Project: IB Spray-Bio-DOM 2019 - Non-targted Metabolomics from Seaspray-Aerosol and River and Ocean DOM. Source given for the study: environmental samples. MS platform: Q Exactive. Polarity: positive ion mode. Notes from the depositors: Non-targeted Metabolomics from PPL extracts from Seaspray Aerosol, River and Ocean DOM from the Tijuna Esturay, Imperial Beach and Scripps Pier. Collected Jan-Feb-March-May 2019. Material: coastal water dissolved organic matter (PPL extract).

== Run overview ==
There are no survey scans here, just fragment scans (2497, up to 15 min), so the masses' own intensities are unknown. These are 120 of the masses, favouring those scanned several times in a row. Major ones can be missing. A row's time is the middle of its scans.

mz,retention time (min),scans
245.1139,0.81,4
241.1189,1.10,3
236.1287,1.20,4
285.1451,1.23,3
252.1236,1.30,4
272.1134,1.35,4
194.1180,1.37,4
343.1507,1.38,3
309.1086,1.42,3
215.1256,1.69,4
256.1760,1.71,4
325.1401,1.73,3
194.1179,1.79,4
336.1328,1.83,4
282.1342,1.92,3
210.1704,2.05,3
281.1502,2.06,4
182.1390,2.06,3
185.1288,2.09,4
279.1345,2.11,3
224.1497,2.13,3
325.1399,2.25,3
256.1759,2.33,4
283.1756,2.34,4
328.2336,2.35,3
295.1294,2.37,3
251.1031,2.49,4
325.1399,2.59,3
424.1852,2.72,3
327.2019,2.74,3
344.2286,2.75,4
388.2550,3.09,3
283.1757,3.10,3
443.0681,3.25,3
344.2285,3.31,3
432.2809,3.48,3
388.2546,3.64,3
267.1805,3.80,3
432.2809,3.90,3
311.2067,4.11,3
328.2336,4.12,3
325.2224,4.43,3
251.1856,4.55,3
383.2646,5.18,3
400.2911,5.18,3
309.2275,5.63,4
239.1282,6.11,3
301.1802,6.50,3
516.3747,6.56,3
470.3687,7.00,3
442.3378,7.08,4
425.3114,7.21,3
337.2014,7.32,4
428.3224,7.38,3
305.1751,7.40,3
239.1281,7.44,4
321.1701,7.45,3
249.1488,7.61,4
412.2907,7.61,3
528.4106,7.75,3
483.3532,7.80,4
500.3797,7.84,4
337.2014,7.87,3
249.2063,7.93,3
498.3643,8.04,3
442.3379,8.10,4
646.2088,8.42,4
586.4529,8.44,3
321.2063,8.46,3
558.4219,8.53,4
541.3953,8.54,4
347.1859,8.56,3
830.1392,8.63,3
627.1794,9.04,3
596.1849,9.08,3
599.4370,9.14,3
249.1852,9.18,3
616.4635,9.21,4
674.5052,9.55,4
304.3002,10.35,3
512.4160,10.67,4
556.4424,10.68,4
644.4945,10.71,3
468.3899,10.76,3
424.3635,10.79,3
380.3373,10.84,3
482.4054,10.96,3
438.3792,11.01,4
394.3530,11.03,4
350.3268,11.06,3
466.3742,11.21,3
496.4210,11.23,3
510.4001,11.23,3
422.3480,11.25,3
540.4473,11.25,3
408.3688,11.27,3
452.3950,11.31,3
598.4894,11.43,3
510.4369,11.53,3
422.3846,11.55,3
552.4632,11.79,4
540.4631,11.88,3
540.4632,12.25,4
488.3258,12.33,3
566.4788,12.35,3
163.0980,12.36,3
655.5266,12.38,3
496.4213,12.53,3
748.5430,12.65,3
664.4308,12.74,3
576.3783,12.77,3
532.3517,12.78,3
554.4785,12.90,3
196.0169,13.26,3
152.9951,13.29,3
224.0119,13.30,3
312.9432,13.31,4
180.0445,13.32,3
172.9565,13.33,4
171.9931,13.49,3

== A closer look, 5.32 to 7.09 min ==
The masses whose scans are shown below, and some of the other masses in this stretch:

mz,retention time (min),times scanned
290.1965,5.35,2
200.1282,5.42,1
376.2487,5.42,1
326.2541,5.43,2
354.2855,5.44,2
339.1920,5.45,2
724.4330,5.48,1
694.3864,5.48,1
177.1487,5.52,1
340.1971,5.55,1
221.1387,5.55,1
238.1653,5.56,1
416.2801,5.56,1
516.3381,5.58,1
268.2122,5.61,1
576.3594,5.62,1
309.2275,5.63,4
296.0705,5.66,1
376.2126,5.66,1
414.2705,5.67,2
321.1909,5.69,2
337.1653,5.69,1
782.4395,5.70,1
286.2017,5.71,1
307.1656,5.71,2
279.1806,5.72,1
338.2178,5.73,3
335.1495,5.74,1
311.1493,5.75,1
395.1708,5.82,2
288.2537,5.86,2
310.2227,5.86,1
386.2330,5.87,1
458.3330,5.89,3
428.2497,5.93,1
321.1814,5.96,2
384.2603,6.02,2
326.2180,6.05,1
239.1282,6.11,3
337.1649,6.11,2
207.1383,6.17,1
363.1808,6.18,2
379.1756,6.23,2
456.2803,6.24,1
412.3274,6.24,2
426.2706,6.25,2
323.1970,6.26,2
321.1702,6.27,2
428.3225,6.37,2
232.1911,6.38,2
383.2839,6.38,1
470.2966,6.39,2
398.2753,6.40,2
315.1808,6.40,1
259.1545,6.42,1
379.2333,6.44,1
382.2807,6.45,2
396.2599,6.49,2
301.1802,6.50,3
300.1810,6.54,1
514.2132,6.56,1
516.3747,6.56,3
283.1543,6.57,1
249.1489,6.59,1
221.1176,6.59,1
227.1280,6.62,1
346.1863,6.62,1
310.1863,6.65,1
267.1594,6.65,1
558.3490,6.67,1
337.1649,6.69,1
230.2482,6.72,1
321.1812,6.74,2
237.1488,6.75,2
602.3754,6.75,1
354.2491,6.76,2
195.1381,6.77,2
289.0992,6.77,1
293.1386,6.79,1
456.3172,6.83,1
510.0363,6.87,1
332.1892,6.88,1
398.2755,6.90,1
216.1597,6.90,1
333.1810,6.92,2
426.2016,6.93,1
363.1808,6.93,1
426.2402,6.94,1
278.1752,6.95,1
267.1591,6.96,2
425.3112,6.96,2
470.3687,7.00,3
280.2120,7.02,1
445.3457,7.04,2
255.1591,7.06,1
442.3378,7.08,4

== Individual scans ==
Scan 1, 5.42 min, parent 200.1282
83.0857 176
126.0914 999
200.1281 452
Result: C10H18NO3+; most likely C10H17NO3 as [M+H]+. No structure assigned.
Peak formulas, by exact mass:
  83.0857 = C6H11+
  126.0914 = C7H12NO+ (C3H6O2 lost)
  200.1281 = C10H18NO3+ precursor

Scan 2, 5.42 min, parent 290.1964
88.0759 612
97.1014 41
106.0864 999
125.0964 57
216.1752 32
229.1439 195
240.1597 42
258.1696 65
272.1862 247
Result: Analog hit: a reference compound | O=C(CCCCCCCCCO)N(CCO)CCO | [M+H]+ | delta +13.9793 | +O -H2. Ion C14H28NO5+, neutral C14H27NO5. Reads as CH2 oxidized to a carbonyl. The formula is firmer than the structure.
Peak formulas, by exact mass:
  88.0759 = C4H10NO+
  97.1014 = C7H13+
  106.0864 = C4H12NO2+
  125.0964 = C8H13O+
  229.1439 = C12H21O4+ (C2H7NO lost)
  272.1862 = C14H26NO4+ (H2O lost)

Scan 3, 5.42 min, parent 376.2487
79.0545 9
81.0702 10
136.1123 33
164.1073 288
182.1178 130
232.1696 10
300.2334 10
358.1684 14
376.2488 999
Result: Ion formula C22H34NO4+; adduct and structure open.
Peak formulas, by exact mass:
  136.1123 = C9H14N+
  164.1073 = C10H14NO+
  182.1178 = C10H16NO2+
  376.2488 = C22H34NO4+ precursor

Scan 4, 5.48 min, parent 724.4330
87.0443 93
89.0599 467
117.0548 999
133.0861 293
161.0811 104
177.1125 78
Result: C31H66NO17+; most likely C31H62O17 as [M+NH4]+. No structure assigned. Likely class: Carboxylic acids and derivatives.
Chance of each structure for C31H62O17 [M+NH4]+:
  COC(=O)COCCOCCOCCOCCOCCOCCOCCOCCOCCOCCOCCOCCOCCOCCO (0.44)
  O=C(O)CCOCCOCCOCCOCCOCCOCCOCCOCCOCCOCCOCCOCCOCCOCCO (0.09)
  not listed (0.47)
Peak formulas, by exact mass:
  87.0443 = C4H7O2+
  89.0599 = C4H9O2+
  117.0548 = C5H9O3+
  133.0861 = C6H13O3+
  161.0811 = C7H13O4+
  177.1125 = C8H17O4+

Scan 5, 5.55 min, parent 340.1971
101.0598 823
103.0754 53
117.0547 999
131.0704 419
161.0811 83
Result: C14H30NO8+; most likely C14H26O8 as [M+NH4]+. No structure assigned.
Chance of each structure for C14H26O8 [M+NH4]+:
  COC(=O)COCCOCCOCCOCCOCC(C)=O (in silico) (0.13)
  COC(=O)CCOCCOCCOCCOCCC(=O)OC (0.03)
  O=CCCOCCOCCOCCOCCOCCC(=O)O (0.03)
  not listed (0.81)
Peak formulas, by exact mass:
  101.0598 = C5H9O2+
  103.0754 = C5H11O2+
  117.0547 = C5H9O3+
  131.0704 = C6H11O3+
  161.0811 = C7H13O4+

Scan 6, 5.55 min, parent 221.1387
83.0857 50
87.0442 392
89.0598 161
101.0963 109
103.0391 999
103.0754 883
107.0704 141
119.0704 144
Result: C10H21O5+; most likely C10H20O5 as [M+H]+. No structure assigned.
Chance of each structure for C10H20O5 [M+H]+:
  2-[2-(2-butoxyethoxy)ethoxy]acetic acid, CCCCOCCOCCOCC(=O)O (0.34)
  not listed (0.66)
Peak formulas, by exact mass:
  83.0857 = C6H11+
  87.0442 = C4H7O2+
  89.0598 = C4H9O2+
  101.0963 = C6H13O+
  103.0391 = C4H7O3+
  103.0754 = C5H11O2+
  107.0704 = C4H11O3+
  119.0704 = C5H11O3+

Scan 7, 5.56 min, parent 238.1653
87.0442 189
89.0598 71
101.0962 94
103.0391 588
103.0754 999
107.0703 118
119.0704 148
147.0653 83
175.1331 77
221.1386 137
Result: Elutes with scan 6, and the two masses fit one molecule, C10H20O5, as [M+H]+ there and [M+NH4]+ here. The ion is then C10H24NO5+.
Peak formulas, by exact mass:
  87.0442 = C4H7O2+
  89.0598 = C4H9O2+
  101.0962 = C6H13O+
  103.0391 = C4H7O3+
  103.0754 = C5H11O2+
  107.0703 = C4H11O3+
  119.0704 = C5H11O3+
  175.1331 = C9H19O3+ (CH5NO2 lost)
  221.1386 = C10H21O5+ (NH3 lost)

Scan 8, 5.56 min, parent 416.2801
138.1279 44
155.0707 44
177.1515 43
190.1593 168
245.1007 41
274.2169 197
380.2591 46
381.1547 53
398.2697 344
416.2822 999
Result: C25H38NO4+; most likely C25H37NO4 as [M+H]+. No structure assigned.
Chance of each structure for C25H37NO4 [M+H]+:
  Phomacin C, CC1=CC2C=C(C)C(C)C3C(CC(C)C)NC(=O)C23C(=O)C=CC(O)CC(CO)C1 (0.09)
  Cytochrysin B, CC1=CC2C=C(C)C(C)C3C(CC(C)C)NC(=O)C23OC(=O)C=CC(O)CC(C)C1 (0.04)
  not listed (0.87)
Peak formulas, by exact mass:
  138.1279 = C9H16N+
  155.0707 = C8H11O3+
  177.1515 = C12H19N+•
  190.1593 = C13H20N+
  274.2169 = C18H28NO+
  380.2591 = C25H34NO2+ (2 H2O lost)
  398.2697 = C25H36NO3+ (H2O lost)
  416.2822 = C25H38NO4+ precursor

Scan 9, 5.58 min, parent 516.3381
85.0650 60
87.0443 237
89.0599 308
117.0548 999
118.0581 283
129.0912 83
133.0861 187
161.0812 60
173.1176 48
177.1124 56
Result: C23H50NO11+; most likely C23H46O11 as [M+NH4]+. No structure assigned.
Chance of each structure for C23H46O11 [M+NH4]+:
  CCCCOCCOCCOCCOCCOCCOCCOCCOCCOCC(=O)OC (0.17)
  CC(C)(C)OC(=O)CCOCCOCCOCCOCCOCCOCCOCCOCCO (0.09)
  C=CCOCCOCCOCCOCCOCCOCCOCCOCCOCCOCCO (0.05)
  not listed (0.69)
Peak formulas, by exact mass:
  85.0650 = C5H9O+
  87.0443 = C4H7O2+
  89.0599 = C4H9O2+
  117.0548 = C5H9O3+
  129.0912 = C7H13O2+
  133.0861 = C6H13O3+
  161.0812 = C7H13O4+
  173.1176 = C9H17O3+
  177.1124 = C8H17O4+

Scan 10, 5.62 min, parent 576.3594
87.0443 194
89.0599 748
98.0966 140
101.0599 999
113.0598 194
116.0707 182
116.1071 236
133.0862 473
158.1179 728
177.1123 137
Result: Ion formula C25H54NO13+; adduct and structure open.
Peak formulas, by exact mass:
  87.0443 = C4H7O2+
  89.0599 = C4H9O2+
  101.0599 = C5H9O2+
  113.0598 = C6H9O2+
  133.0862 = C6H13O3+
  158.1179 = C8H16NO2+
  177.1123 = C8H17O4+

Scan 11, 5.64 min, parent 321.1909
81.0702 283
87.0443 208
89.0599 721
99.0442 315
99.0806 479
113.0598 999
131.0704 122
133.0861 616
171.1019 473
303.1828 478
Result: C15H29O7+; most likely C15H28O7 as [M+H]+. No structure assigned.
Peak formulas, by exact mass:
  81.0702 = C6H9+
  87.0443 = C4H7O2+
  89.0599 = C4H9O2+
  99.0442 = C5H7O2+
  99.0806 = C6H11O+
  113.0598 = C6H9O2+
  131.0704 = C6H11O3+
  133.0861 = C6H13O3+
  171.1019 = C9H15O3+

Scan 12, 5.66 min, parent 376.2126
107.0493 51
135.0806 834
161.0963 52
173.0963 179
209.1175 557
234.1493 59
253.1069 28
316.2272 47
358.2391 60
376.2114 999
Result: Ion formula C21H30NO5+; adduct and structure open. Likely class: Benzene and substituted derivatives.
Peak formulas, by exact mass:
  107.0493 = C7H7O+
  135.0806 = C9H11O+
  161.0963 = C11H13O+
  173.0963 = C12H13O+
  209.1175 = C12H17O3+
  234.1493 = C14H20NO2+
  376.2114 = C21H30NO5+ precursor

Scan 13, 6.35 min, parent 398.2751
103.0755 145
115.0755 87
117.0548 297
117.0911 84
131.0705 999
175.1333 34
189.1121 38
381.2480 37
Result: C18H40NO8+; most likely C18H36O8 as [M+NH4]+. No structure assigned. Likely class: Organooxygen compounds.
Chance of each structure for C18H36O8 [M+NH4]+:
  CC(O)COC(C)COC(C)COC(C)COC(C)COC(C)C(=O)O (in silico) (0.14)
  CC(O)COC(C)COC(C)COC(C)C(=O)OC(C)COC(C)CO (0.05)
  not listed (0.81)
Peak formulas, by exact mass:
  103.0755 = C5H11O2+
  115.0755 = C6H11O2+
  117.0548 = C5H9O3+
  117.0911 = C6H13O2+
  131.0705 = C6H11O3+

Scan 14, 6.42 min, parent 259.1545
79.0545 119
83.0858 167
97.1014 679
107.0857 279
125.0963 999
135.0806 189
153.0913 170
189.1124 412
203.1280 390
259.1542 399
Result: Ion formula C13H23O5+; adduct and structure open.
Peak formulas, by exact mass:
  79.0545 = C6H7+
  83.0858 = C6H11+
  97.1014 = C7H13+
  107.0857 = C8H11+
  125.0963 = C8H13O+
  135.0806 = C9H11O+
  153.0913 = C9H13O2+
  189.1124 = C9H17O4+ (C4H6O lost)
  203.1280 = C10H19O4+ (C3H4O lost)
  259.1542 = C13H23O5+ precursor

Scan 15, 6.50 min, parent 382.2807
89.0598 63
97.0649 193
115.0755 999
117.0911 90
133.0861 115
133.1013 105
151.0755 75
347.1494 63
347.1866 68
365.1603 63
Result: C18H40NO7+; most likely C18H36O7 as [M+NH4]+. No structure assigned.
Peak formulas, by exact mass:
  89.0598 = C4H9O2+
  97.0649 = C6H9O+
  115.0755 = C6H11O2+
  117.0911 = C6H13O2+
  133.0861 = C6H13O3+
  133.1013 = C10H13+
  151.0755 = C9H11O2+

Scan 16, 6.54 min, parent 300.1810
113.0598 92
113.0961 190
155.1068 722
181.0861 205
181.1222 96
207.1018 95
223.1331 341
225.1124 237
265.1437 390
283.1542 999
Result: C15H26NO5+; most likely C15H22O5 as [M+NH4]+. No structure assigned.
Peak formulas, by exact mass:
  113.0598 = C6H9O2+
  113.0961 = C7H13O+
  155.1068 = C9H15O2+
  181.0861 = C10H13O3+
  181.1222 = C11H17O2+
  207.1018 = C12H15O3+
  223.1331 = C13H19O3+ (C2H7NO2 lost)
  225.1124 = C12H17O4+ (C3H9NO lost)
  265.1437 = C15H21O4+ (H2O + NH3 lost)
  283.1542 = C15H23O5+ (NH3 lost)

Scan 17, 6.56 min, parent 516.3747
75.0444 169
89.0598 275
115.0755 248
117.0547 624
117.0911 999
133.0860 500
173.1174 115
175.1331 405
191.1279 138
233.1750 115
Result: C24H54NO10+; most likely C24H50O10 as [M+NH4]+. No structure assigned. Likely class: Organooxygen compounds.
Peak formulas, by exact mass:
  75.0444 = C3H7O2+
  89.0598 = C4H9O2+
  115.0755 = C6H11O2+
  117.0547 = C5H9O3+
  117.0911 = C6H13O2+
  133.0860 = C6H13O3+
  173.1174 = C9H17O3+
  175.1331 = C9H19O3+
  191.1279 = C9H19O4+
  233.1750 = C12H25O4+

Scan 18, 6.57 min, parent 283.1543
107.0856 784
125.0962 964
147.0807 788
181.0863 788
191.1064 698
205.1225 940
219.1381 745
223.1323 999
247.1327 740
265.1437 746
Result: Comes out with scan 16, and the two masses fit one molecule, C15H22O5, as [M+NH4]+ there and [M+H]+ here. So this ion is probably C15H23O5+.
Peak formulas, by exact mass:
  107.0856 = C8H11+
  125.0962 = C8H13O+
  147.0807 = C10H11O+
  181.0863 = C10H13O3+
  191.1064 = C12H15O2+ (C3H8O3 lost)
  205.1225 = C13H17O2+ (C2H6O3 lost)
  219.1381 = C14H19O2+ (CH2O2 + H2O lost)
  223.1323 = C13H19O3+ (C2H4O2 lost)
  247.1327 = C15H19O3+ (2 H2O lost)
  265.1437 = C15H21O4+ (H2O lost)

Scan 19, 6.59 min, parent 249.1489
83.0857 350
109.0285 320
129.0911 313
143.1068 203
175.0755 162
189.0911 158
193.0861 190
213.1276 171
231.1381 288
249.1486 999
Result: Ion formula C15H21O3+; adduct and structure open.
Peak formulas, by exact mass:
  83.0857 = C6H11+
  109.0285 = C6H5O2+
  129.0911 = C7H13O2+
  143.1068 = C8H15O2+
  175.0755 = C11H11O2+ (C4H10O lost)
  189.0911 = C12H13O2+ (C3H8O lost)
  193.0861 = C11H13O3+ (C4H8 lost)
  213.1276 = C15H17O+ (2 H2O lost)
  231.1381 = C15H19O2+ (H2O lost)
  249.1486 = C15H21O3+ precursor

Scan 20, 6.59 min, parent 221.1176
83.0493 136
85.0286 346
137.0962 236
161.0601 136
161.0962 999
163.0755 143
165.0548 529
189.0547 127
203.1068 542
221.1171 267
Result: Ion formula C13H17O3+; adduct and structure open.
Peak formulas, by exact mass:
  83.0493 = C5H7O+
  85.0286 = C4H5O2+
  137.0962 = C9H13O+ (C4H4O2 lost)
  161.0601 = C10H9O2+ (C3H8O lost)
  161.0962 = C11H13O+ (C2H4O2 lost)
  163.0755 = C10H11O2+ (C3H6O lost)
  165.0548 = C9H9O3+ (C4H8 lost)
  203.1068 = C13H15O2+ (H2O lost)
  221.1171 = C13H17O3+ precursor

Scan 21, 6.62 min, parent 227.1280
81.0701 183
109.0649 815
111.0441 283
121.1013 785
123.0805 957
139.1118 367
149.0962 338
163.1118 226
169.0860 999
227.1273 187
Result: C12H19O4+; most likely C12H18O4 as [M+H]+. No structure assigned.
Peak formulas, by exact mass:
  81.0701 = C6H9+
  109.0649 = C7H9O+
  111.0441 = C6H7O2+
  121.1013 = C9H13+
  123.0805 = C8H11O+
  139.1118 = C9H15O+ (C3H4O3 lost)
  149.0962 = C10H13O+ (C2H6O3 lost)
  163.1118 = C11H15O+ (CH2O2 + H2O lost)
  169.0860 = C9H13O3+ (C3H6O lost)
  227.1273 = C12H19O4+ precursor

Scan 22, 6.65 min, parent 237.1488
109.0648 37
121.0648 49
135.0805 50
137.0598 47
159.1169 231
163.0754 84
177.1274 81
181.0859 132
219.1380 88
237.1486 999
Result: C14H21O3+; most likely C14H20O3 as [M+H]+. No structure assigned.
Peak formulas, by exact mass:
  109.0648 = C7H9O+
  121.0648 = C8H9O+
  135.0805 = C9H11O+
  137.0598 = C8H9O2+
  159.1169 = C12H15+ (C2H6O3 lost)
  163.0754 = C10H11O2+ (C4H10O lost)
  177.1274 = C12H17O+ (C2H4O2 lost)
  181.0859 = C10H13O3+ (C4H8 lost)
  219.1380 = C14H19O2+ (H2O lost)
  237.1486 = C14H21O3+ precursor

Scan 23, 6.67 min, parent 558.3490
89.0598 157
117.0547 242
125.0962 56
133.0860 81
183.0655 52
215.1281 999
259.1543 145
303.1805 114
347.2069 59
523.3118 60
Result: C25H52NO12+; most likely C25H48O12 as [M+NH4]+. No structure assigned.
Chance of each structure for C25H48O12 [M+NH4]+:
  O=C(O)CCCCCCCC(=O)OCCOCCOCCOCCOCCOCCOCCOCCO (in silico) (0.13)
  O=C(CCCCCCCC(=O)OCCOCCOCCOCCO)OCCOCCOCCOCCO (in silico) (0.09)
  not listed (0.78)
Peak formulas, by exact mass:
  89.0598 = C4H9O2+
  117.0547 = C5H9O3+
  125.0962 = C8H13O+
  133.0860 = C6H13O3+
  183.0655 = C9H11O4+
  215.1281 = C11H19O4+
  259.1543 = C13H23O5+
  303.1805 = C15H27O6+
  523.3118 = C25H47O11+ (H2O + NH3 lost)

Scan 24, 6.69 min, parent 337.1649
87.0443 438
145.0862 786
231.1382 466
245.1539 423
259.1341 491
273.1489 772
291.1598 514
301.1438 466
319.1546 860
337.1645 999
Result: Ion formula C18H25O6+; adduct and structure open.
Peak formulas, by exact mass:
  87.0443 = C4H7O2+
  145.0862 = C7H13O3+
  231.1382 = C15H19O2+
  245.1539 = C16H21O2+ (C2H4O4 lost)
  259.1341 = C16H19O3+ (C2H6O3 lost)
  273.1489 = C17H21O3+ (CH2O2 + H2O lost)
  291.1598 = C17H23O4+ (CH2O2 lost)
  301.1438 = C18H21O4+ (2 H2O lost)
  319.1546 = C18H23O5+ (H2O lost)
  337.1645 = C18H25O6+ precursor

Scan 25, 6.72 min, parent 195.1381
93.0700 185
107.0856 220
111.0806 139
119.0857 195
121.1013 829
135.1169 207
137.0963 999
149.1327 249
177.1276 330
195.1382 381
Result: Ion formula C12H19O2+; adduct and structure open.
Peak formulas, by exact mass:
  93.0700 = C7H9+
  107.0856 = C8H11+ (C4H8O2 lost)
  111.0806 = C7H11O+ (C5H8O lost)
  119.0857 = C9H11+ (C3H8O2 lost)
  121.1013 = C9H13+ (C3H6O2 lost)
  135.1169 = C10H15+ (C2H4O2 lost)
  137.0963 = C9H13O+ (C3H6O lost)
  149.1327 = C11H17+ (CH2O2 lost)
  177.1276 = C12H17O+ (H2O lost)
  195.1382 = C12H19O2+ precursor

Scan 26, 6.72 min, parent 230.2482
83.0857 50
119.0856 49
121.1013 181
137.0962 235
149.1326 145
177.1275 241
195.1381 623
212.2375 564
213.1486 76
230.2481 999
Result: Ion formula probably C14H32NO+.

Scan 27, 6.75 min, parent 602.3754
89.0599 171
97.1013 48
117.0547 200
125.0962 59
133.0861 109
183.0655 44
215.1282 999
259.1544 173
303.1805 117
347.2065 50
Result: C27H56NO13+; most likely C27H52O13 as [M+NH4]+. No structure assigned.
Chance of each structure for C27H52O13 [M+NH4]+:
  O=C(O)CCCCCCCC(=O)OCCOCCOCCOCCOCCOCCOCCOCCOCCO (in silico) (0.15)
  O=C(CCCCCCCC(=O)OCCOCCOCCOCCOCCO)OCCOCCOCCOCCO (in silico) (0.07)
  not listed (0.78)
Peak formulas, by exact mass:
  89.0599 = C4H9O2+
  97.1013 = C7H13+
  117.0547 = C5H9O3+
  125.0962 = C8H13O+
  133.0861 = C6H13O3+
  183.0655 = C9H11O4+
  215.1282 = C11H19O4+
  259.1544 = C13H23O5+
  303.1805 = C15H27O6+

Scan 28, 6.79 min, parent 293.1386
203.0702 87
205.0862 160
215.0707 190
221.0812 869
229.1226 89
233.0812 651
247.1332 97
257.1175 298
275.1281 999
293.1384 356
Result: C16H21O5+; most likely C16H20O5 as [M+H]+. No structure assigned.
Peak formulas, by exact mass:
  203.0702 = C12H11O3+ (C4H10O2 lost)
  205.0862 = C12H13O3+ (C4H8O2 lost)
  215.0707 = C13H11O3+
  221.0812 = C12H13O4+ (C4H8O lost)
  229.1226 = C15H17O2+ (CH2O2 + H2O lost)
  233.0812 = C13H13O4+ (C3H8O lost)
  247.1332 = C15H19O3+ (CH2O2 lost)
  257.1175 = C16H17O3+ (2 H2O lost)
  275.1281 = C16H19O4+ (H2O lost)
  293.1384 = C16H21O5+ precursor

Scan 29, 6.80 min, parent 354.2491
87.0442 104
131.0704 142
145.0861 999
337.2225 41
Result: C16H36NO7+; most likely C16H32O7 as [M+NH4]+. No structure assigned.
Peak formulas, by exact mass:
  87.0442 = C4H7O2+
  131.0704 = C6H11O3+
  145.0861 = C7H13O3+
  337.2225 = C16H33O7+ (NH3 lost)

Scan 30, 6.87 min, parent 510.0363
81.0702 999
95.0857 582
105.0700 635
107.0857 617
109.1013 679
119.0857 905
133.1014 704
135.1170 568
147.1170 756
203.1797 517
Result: Small ions: 147.1170 C11H15+, 135.1170 C10H15+, 133.1014 C10H13+, 119.0857 C9H11+, 109.1013 C8H13+, 107.0857 C8H11+, 105.0700 C8H9+, 95.0857 C7H11+, 81.0702 C6H9+.

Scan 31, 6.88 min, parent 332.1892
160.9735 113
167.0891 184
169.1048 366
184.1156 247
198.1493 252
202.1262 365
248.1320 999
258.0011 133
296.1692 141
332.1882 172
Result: C16H30NO4S+; most likely C16H29NO4S as [M+H]+. No structure assigned.
Peak formulas, by exact mass:
  167.0891 = C10H15S+
  169.1048 = C10H17S+
  184.1156 = C10H18NS+
  198.1493 = C11H20NO2+
  202.1262 = C10H20NOS+
  248.1320 = C11H22NO3S+ (C5H8O lost)
  296.1692 = C16H26NO2S+ (2 H2O lost)
  332.1882 = C16H30NO4S+ precursor

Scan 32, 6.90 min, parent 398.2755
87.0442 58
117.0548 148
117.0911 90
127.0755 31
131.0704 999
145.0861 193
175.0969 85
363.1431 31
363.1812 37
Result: C18H40NO8+; most likely C18H36O8 as [M+NH4]+. No structure assigned.
Peak formulas, by exact mass:
  87.0442 = C4H7O2+
  117.0548 = C5H9O3+
  117.0911 = C6H13O2+
  131.0704 = C6H11O3+
  145.0861 = C7H13O3+
  175.0969 = C8H15O4+

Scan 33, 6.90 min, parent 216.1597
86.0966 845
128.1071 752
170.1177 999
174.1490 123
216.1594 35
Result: Ethyl 3-(N-butylacetamido)propionate, CCCCN(CCC(=O)OCC)C(C)=O; C11H21NO3, [M+H]+. No standard was run. Likely class: Carboxylic acids and derivatives.
Chance of each structure for C11H21NO3 [M+H]+:
  Ethyl 3-(N-butylacetamido)propionate, CCCCN(CCC(=O)OCC)C(C)=O (0.96)
  not listed (0.04)
Peak formulas, by exact mass:
  86.0966 = C5H12N+
  128.1071 = C7H14NO+ (piece *CN(CCCC)C(C)=O)
  170.1177 = C9H16NO2+ (C2H6O lost)
  174.1490 = C9H20NO2+ (C2H2O lost)
  216.1594 = C11H22NO3+ precursor

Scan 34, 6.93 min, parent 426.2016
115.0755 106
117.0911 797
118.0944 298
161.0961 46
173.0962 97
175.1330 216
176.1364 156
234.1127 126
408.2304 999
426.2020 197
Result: Ion formula probably C23H28N3O5+. This scan alone may not settle the call.

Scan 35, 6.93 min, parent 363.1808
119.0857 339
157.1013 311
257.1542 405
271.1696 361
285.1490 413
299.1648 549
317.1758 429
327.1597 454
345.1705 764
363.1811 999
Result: C20H27O6+; most likely C20H26O6 as [M+H]+. No structure assigned.
Peak formulas, by exact mass:
  119.0857 = C9H11+
  157.1013 = C12H13+
  257.1542 = C17H21O2+
  271.1696 = C18H23O2+ (C2H4O4 lost)
  285.1490 = C18H21O3+ (C2H6O3 lost)
  299.1648 = C19H23O3+ (CH2O2 + H2O lost)
  317.1758 = C19H25O4+ (CH2O2 lost)
  327.1597 = C20H23O4+ (2 H2O lost)
  345.1705 = C20H25O5+ (H2O lost)
  363.1811 = C20H27O6+ precursor

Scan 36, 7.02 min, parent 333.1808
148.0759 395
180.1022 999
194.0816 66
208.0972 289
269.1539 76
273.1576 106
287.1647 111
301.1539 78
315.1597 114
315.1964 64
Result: C18H25N2O4+; most likely C18H24N2O4 as [M+H]+. No structure assigned.
Peak formulas, by exact mass:
  148.0759 = C9H10NO+
  180.1022 = C10H14NO2+
  194.0816 = C10H12NO3+
  208.0972 = C11H14NO3+

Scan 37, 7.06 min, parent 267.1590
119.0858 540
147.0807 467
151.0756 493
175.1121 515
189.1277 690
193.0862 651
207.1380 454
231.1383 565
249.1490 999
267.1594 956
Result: Ion formula C15H23O4+; adduct and structure open.
Peak formulas, by exact mass:
  119.0858 = C9H11+
  147.0807 = C10H11O+
  151.0756 = C9H11O2+
  175.1121 = C12H15O+ (C3H8O3 lost)
  189.1277 = C13H17O+ (C2H6O3 lost)
  193.0862 = C11H13O3+ (C4H10O lost)
  207.1380 = C13H19O2+ (C2H4O2 lost)
  231.1383 = C15H19O2+ (2 H2O lost)
  249.1490 = C15H21O3+ (H2O lost)
  267.1594 = C15H23O4+ precursor

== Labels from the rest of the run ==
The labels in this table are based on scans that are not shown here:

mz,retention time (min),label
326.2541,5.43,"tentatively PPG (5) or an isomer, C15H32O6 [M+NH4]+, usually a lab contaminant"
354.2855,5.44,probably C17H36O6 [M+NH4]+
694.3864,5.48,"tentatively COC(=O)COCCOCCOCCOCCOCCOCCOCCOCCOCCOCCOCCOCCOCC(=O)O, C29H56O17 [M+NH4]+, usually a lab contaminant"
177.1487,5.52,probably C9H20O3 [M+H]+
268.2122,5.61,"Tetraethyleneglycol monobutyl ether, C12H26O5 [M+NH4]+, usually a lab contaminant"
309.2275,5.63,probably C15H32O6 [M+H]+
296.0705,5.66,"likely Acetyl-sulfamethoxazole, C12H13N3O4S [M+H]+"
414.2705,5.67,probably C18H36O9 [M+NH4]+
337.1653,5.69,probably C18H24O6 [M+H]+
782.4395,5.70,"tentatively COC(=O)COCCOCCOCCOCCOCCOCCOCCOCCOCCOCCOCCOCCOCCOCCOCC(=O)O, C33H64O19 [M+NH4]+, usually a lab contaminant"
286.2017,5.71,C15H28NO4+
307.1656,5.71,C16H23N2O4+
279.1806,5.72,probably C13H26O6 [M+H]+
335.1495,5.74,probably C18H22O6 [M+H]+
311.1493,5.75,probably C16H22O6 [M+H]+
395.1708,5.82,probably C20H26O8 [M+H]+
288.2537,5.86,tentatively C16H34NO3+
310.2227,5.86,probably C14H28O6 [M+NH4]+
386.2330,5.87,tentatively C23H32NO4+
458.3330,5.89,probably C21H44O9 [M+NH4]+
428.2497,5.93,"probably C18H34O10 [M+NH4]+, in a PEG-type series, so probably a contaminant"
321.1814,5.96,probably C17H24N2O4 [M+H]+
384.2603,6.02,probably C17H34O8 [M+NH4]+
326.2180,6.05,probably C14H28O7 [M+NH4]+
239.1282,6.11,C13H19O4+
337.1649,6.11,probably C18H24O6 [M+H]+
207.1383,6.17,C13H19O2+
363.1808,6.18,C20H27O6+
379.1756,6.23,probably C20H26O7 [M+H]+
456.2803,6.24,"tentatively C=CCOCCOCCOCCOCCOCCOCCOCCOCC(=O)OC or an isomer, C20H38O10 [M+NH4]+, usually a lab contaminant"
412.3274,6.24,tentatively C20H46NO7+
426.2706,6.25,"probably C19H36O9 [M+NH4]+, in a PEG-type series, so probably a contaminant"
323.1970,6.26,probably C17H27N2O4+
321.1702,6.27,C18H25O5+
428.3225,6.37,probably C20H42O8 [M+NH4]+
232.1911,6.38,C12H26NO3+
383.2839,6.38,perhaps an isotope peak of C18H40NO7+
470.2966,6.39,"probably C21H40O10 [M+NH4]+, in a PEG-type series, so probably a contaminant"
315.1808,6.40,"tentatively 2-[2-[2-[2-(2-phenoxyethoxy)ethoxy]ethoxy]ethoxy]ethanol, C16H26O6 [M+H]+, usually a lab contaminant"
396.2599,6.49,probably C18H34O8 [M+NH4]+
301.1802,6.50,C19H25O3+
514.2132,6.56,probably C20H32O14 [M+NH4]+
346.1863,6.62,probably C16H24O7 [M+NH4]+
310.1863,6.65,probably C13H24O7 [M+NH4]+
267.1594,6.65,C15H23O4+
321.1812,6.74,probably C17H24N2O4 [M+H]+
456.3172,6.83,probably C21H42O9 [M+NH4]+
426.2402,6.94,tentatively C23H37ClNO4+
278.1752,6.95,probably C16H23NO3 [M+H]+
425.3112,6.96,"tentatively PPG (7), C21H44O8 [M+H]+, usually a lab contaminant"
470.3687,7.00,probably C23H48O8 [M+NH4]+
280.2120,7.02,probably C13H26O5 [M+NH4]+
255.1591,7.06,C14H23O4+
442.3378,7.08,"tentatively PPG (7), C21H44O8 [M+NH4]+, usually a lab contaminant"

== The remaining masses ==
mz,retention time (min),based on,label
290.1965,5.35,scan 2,probably C14H27NO5 [M+H]+
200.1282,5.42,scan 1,probably C10H17NO3 [M+H]+
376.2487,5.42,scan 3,C22H34NO4+
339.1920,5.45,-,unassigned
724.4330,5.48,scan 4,"probably C31H62O17 [M+NH4]+, in a PEG-type series, so probably a contaminant"
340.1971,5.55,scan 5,"probably C14H26O8 [M+NH4]+, in a PEG-type series, so probably a contaminant"
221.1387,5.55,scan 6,probably C10H20O5 [M+H]+
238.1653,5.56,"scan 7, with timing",probably [M+NH4]+ of the molecule that gives 221.1387 (C10H20O5)
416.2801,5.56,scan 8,probably C25H37NO4 [M+H]+
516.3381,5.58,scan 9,"probably C23H46O11 [M+NH4]+, in a PEG-type series, so probably a contaminant"
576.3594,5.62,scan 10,"C25H54NO13+, in a PEG-type series, so probably a contaminant"
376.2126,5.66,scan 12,C21H30NO5+
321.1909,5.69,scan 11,probably C15H28O7 [M+H]+
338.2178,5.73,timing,probably [M+NH4]+ of the molecule that gives 321.1909 (C15H28O7)
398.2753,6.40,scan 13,probably C18H36O8 [M+NH4]+
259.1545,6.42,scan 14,C13H23O5+
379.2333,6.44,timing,probably [M+H]+ of the molecule that gives 396.2599 (C18H34O8)
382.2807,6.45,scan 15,probably C18H36O7 [M+NH4]+
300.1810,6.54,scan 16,probably C15H22O5 [M+NH4]+
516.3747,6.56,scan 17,probably C24H50O10 [M+NH4]+
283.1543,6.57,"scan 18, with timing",probably [M+H]+ of the molecule that gives 300.1810 (C15H22O5)
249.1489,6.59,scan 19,C15H21O3+
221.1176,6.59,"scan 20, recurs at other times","C13H17O3+ (perhaps background, or a peak's tail)"
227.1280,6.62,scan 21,probably C12H18O4 [M+H]+
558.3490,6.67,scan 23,"probably C25H48O12 [M+NH4]+, in a PEG-type series, so probably a contaminant"
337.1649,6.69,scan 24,C18H25O6+
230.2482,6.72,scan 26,tentatively C14H32NO+
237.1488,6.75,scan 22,probably C14H20O3 [M+H]+
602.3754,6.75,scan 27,"probably C27H52O13 [M+NH4]+, in a PEG-type series, so probably a contaminant"
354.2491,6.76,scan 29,probably C16H32O7 [M+NH4]+
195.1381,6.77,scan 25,C12H19O2+
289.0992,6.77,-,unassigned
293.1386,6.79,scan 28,probably C16H20O5 [M+H]+
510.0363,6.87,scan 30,unassigned
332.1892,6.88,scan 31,probably C16H29NO4S [M+H]+
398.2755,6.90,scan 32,probably C18H36O8 [M+NH4]+
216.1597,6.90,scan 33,"Ethyl 3-(N-butylacetamido)propionate, C11H21NO3 [M+H]+"
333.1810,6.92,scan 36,probably C18H24N2O4 [M+H]+
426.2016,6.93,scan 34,tentatively C23H28N3O5+
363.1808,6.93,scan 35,probably C20H26O6 [M+H]+
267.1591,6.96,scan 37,C15H23O4+
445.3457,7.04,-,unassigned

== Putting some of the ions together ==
- At 5.55 min, 2 masses probably come from one molecule, C10H20O5: 221.1387 [M+H]+ and 238.1653 [M+NH4]+.
- At 5.69 min, 2 masses probably come from one molecule, C15H28O7: 321.1909 [M+H]+ and 338.2178 [M+NH4]+.
- At 6.49 min, 2 masses probably come from one molecule, C18H34O8: 396.2599 [M+NH4]+ and 379.2333 [M+H]+.
- At 6.54 min, 2 masses probably come from one molecule, C15H22O5: 300.1810 [M+NH4]+ and 283.1543 [M+H]+.